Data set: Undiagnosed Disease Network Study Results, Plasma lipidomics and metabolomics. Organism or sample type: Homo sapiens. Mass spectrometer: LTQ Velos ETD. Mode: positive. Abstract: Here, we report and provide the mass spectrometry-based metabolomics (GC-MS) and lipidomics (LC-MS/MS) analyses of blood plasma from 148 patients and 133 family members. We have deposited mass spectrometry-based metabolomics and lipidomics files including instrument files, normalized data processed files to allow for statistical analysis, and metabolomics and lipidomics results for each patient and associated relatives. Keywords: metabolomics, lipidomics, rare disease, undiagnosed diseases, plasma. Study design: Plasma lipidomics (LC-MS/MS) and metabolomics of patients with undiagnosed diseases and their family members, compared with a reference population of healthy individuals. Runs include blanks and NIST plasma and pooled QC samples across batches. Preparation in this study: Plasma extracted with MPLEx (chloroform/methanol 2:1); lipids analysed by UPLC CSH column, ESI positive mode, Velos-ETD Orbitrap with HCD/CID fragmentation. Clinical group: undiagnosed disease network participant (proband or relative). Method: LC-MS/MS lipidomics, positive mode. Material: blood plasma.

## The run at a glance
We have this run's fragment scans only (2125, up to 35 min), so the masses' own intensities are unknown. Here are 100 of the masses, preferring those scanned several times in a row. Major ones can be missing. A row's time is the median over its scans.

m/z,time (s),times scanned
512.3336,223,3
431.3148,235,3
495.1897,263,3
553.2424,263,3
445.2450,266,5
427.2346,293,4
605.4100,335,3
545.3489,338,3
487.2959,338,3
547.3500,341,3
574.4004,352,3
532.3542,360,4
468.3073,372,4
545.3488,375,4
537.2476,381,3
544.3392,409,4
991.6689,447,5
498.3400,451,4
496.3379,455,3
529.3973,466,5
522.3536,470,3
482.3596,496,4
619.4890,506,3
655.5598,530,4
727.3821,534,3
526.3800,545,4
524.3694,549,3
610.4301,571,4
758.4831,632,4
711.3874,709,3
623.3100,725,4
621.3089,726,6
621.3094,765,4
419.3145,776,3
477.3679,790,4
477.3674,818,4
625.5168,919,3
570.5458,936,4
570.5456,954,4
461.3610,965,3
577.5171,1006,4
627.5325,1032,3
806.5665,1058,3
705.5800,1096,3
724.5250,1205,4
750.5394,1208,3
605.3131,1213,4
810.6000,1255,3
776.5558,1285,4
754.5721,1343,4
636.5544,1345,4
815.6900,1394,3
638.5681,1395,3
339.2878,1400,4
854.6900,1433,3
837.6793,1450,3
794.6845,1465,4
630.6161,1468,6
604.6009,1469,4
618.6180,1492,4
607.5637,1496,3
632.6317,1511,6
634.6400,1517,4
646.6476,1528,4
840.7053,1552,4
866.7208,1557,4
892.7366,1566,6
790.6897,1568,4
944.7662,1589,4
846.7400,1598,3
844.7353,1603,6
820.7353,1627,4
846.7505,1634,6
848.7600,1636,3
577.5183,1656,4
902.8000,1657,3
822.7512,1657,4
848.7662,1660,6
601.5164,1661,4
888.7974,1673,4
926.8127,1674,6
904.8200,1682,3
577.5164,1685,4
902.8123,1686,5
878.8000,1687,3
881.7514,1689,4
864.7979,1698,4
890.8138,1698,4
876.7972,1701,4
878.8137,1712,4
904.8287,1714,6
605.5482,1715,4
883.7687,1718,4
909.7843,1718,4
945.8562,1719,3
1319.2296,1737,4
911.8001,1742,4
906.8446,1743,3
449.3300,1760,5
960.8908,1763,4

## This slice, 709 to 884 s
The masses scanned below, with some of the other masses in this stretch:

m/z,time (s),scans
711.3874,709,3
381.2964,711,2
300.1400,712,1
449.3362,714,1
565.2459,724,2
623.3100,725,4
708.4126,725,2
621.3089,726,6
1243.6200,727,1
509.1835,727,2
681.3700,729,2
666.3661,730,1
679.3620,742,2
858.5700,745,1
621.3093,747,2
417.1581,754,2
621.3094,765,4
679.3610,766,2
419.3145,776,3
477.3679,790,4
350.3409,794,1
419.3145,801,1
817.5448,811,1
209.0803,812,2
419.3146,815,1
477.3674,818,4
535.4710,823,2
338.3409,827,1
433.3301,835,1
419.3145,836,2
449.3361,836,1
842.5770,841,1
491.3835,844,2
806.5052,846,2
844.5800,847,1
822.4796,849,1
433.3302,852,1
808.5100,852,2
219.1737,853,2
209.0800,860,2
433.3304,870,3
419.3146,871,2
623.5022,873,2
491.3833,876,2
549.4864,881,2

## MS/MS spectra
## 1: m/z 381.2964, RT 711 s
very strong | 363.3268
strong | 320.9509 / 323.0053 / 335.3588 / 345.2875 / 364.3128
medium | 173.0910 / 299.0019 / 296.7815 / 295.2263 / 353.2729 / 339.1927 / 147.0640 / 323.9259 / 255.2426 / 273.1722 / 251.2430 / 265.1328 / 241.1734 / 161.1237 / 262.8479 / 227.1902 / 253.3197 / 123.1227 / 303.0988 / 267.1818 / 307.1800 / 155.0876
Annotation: Best ion formula, uncertain: C21H42NaO4+. This ion alone may not settle the call. Much of the strong signal is not assigned to this ion.

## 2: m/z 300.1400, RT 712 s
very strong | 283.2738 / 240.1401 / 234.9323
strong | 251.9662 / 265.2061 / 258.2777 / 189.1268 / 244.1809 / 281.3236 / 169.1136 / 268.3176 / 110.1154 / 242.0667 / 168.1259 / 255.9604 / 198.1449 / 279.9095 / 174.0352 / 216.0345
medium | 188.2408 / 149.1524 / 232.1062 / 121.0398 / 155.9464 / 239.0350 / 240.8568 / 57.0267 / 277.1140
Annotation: Best ion formula, uncertain: C10H18N7O4+. This scan alone may not settle the call.

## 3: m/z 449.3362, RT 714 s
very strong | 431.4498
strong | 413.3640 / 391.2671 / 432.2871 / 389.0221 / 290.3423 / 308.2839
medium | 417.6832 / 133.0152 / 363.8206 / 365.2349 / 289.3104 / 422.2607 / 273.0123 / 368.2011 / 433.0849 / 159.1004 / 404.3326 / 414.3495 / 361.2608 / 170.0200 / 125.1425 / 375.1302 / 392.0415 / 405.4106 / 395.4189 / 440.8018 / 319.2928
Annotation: Best ion formula, uncertain: C26H45N2O4+. This scan alone may not settle the call. Much of the strong signal is not assigned to this ion.

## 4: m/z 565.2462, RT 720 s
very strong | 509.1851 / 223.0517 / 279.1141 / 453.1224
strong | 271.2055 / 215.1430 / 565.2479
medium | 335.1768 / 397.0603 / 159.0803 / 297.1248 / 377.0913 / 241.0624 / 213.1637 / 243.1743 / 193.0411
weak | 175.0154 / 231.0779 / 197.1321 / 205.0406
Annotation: Best ion formula, uncertain: C29H43O7P2+. (p = 0.58).
Assigned peaks: 565.2479 precursor; 509.1851 C25H35O7P2+ (C4H8 lost); 453.1224 C21H27O7P2+; 397.0603 C17H19O7P2+; 377.0913 C15H23O7P2+; 335.1768 C19H28O3P+; 297.1248 C15H22O4P+; 279.1141 C15H20O3P+; 271.2055 C19H27O+; 243.1743 C17H23O+; 241.0624 C11H14O4P+; 223.0517 C11H12O3P+; 215.1430 C15H19O+; 213.1637 C16H21+; 159.0803 C11H11O+

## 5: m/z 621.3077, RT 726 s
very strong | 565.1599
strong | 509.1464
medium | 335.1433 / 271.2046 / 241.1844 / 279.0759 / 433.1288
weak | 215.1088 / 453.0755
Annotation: The ion is C33H51O7P2+. This scan alone may not settle the call. Much of the strong signal is not assigned to this ion.

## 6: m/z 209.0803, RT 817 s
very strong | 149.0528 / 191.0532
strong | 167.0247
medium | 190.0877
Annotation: Best ion formula, uncertain: C11H13O4+. This scan alone may not settle the call. Much of the strong signal is not assigned to this ion.

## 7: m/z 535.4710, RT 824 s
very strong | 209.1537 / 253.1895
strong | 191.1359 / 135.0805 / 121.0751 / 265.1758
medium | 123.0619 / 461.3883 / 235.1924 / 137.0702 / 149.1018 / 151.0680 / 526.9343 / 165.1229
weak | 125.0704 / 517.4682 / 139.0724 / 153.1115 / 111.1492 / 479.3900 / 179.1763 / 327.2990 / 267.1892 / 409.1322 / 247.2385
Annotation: The ion is C34H63O4+. This scan alone may not settle the call.

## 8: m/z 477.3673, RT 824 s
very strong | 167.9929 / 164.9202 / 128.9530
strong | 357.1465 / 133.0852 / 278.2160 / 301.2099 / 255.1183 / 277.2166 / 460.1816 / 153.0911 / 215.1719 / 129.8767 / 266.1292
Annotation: Best ion formula, uncertain: C28H49N2O4+. This scan alone may not settle the call.

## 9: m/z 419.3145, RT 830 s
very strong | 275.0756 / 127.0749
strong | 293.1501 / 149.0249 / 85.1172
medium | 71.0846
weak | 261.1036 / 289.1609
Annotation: The ion is C26H43O4+. This scan alone may not settle the call. Much of the strong signal is not assigned to this ion.

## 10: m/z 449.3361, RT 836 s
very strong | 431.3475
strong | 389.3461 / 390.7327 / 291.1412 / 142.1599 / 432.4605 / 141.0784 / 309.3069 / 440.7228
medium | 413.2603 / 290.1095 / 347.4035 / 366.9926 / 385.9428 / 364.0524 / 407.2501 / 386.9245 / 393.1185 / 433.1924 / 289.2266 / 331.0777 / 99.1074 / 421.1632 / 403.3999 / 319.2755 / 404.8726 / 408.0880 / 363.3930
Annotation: Best ion formula, uncertain: C26H45N2O4+. This scan alone may not settle the call. Much of the strong signal is not assigned to this ion.

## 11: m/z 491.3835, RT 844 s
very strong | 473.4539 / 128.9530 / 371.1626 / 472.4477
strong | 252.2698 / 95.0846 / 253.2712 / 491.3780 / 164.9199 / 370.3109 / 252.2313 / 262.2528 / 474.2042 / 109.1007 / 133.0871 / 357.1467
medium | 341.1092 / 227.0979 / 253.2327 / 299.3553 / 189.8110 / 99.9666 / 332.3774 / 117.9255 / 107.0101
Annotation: Best ion formula, uncertain: C29H51N2O4+. This scan alone may not settle the call. Much of the strong signal is not assigned to this ion.

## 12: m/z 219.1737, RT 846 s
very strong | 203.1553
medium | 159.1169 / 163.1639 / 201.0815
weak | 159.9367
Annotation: Best ion formula, uncertain: C15H23O+. This scan alone may not settle the call. Much of the strong signal is not assigned to this ion.

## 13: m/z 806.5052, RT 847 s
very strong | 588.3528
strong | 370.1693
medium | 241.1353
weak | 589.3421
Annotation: Likely formula C48H69N3O6 ([M+Na]+, ion C48H69N3NaO6+). This scan alone may not settle the call. (p = 0.75).
Assigned peaks: 588.3528 C37H47N3NaO2+

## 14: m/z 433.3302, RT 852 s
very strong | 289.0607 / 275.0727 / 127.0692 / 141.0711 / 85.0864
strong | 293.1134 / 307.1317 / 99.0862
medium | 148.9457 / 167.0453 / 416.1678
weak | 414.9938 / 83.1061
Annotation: Best ion formula, uncertain: C27H45O4+. This scan alone may not settle the call. Much of the strong signal is not assigned to this ion.

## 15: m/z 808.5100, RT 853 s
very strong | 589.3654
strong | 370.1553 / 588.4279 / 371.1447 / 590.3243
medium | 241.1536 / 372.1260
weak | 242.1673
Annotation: Best ion formula, uncertain: C48H69N3NaO6+. What was isolated is the M+2 isotope of that ion. (p = 0.55)

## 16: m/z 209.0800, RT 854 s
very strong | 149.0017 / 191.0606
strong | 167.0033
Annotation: Best ion formula, uncertain: C11H13O4+. This scan alone may not settle the call. Much of the strong signal is not assigned to this ion.

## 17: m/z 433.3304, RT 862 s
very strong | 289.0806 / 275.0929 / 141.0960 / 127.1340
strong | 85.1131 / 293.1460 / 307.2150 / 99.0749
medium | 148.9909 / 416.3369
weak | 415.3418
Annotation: Best ion formula, uncertain: C27H45O4+. This scan alone may not settle the call. Much of the strong signal is not assigned to this ion.

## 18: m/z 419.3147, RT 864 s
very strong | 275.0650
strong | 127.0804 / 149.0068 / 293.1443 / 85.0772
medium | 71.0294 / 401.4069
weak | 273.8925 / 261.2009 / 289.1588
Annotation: The ion is C26H43O4+. This scan alone may not settle the call. Much of the strong signal is not assigned to this ion.

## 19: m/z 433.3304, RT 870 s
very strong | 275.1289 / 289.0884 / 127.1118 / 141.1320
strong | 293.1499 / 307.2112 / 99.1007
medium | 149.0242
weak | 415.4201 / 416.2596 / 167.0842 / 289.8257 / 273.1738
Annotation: Best ion formula, uncertain: C27H45O4+. This scan alone may not settle the call. Much of the strong signal is not assigned to this ion.

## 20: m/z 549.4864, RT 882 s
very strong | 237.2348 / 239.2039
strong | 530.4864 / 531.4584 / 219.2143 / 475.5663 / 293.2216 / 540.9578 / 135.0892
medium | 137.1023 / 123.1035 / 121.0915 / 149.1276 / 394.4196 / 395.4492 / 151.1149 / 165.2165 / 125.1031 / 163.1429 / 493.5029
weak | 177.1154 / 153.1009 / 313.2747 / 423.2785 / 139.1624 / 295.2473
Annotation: The ion is C35H65O4+. This scan alone may not settle the call.

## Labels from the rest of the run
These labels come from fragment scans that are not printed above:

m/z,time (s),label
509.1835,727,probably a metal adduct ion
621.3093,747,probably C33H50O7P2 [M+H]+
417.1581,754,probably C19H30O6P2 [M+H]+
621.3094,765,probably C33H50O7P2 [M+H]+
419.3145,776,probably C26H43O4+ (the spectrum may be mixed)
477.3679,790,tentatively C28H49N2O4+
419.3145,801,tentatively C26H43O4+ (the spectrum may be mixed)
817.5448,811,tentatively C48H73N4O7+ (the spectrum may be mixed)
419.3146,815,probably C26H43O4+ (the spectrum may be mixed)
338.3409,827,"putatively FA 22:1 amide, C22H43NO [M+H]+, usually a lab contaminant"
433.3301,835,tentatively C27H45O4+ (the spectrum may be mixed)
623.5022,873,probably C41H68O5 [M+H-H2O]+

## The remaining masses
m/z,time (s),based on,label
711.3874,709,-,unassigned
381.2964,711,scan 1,tentatively C21H42NaO4+ (the spectrum may be mixed)
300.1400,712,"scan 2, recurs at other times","tentatively C10H18N7O4+ (perhaps background, or a peak's tail)"
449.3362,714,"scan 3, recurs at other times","tentatively C26H45N2O4+ (the spectrum may be mixed) (perhaps background, or a peak's tail)"
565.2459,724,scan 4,tentatively C29H43O7P2+
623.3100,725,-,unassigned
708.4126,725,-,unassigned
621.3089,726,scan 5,probably C33H51O7P2+ (the spectrum may be mixed)
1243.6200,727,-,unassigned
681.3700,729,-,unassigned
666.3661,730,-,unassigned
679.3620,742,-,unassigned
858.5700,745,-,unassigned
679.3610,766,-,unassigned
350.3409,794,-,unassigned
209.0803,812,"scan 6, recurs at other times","tentatively C11H13O4+ (the spectrum may be mixed) (perhaps background, or a peak's tail)"
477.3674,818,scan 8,tentatively C28H49N2O4+
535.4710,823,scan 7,probably C34H63O4+
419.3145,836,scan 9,probably C26H43O4+ (the spectrum may be mixed)
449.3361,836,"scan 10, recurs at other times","tentatively C26H45N2O4+ (the spectrum may be mixed) (perhaps background, or a peak's tail)"
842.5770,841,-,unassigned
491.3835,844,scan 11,tentatively C29H51N2O4+ (the spectrum may be mixed)
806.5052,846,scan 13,probably C48H69N3O6 [M+Na]+
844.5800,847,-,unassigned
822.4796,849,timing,probably [M+K]+ of the molecule that gives 806.5052 (C48H69N3O6)
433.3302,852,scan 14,tentatively C27H45O4+ (the spectrum may be mixed)
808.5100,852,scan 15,perhaps an isotope peak of C48H69N3NaO6+
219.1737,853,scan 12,tentatively C15H23O+ (the spectrum may be mixed)
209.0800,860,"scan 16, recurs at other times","tentatively C11H13O4+ (the spectrum may be mixed) (perhaps background, or a peak's tail)"
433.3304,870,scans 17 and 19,tentatively C27H45O4+ (the spectrum may be mixed)
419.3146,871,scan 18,probably C26H43O4+ (the spectrum may be mixed)
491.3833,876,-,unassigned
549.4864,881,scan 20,probably C35H65O4+

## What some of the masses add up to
- At 846 s, 2 masses probably come from one molecule, C48H69N3O6: 806.5052 [M+Na]+ and 822.4796 [M+K]+.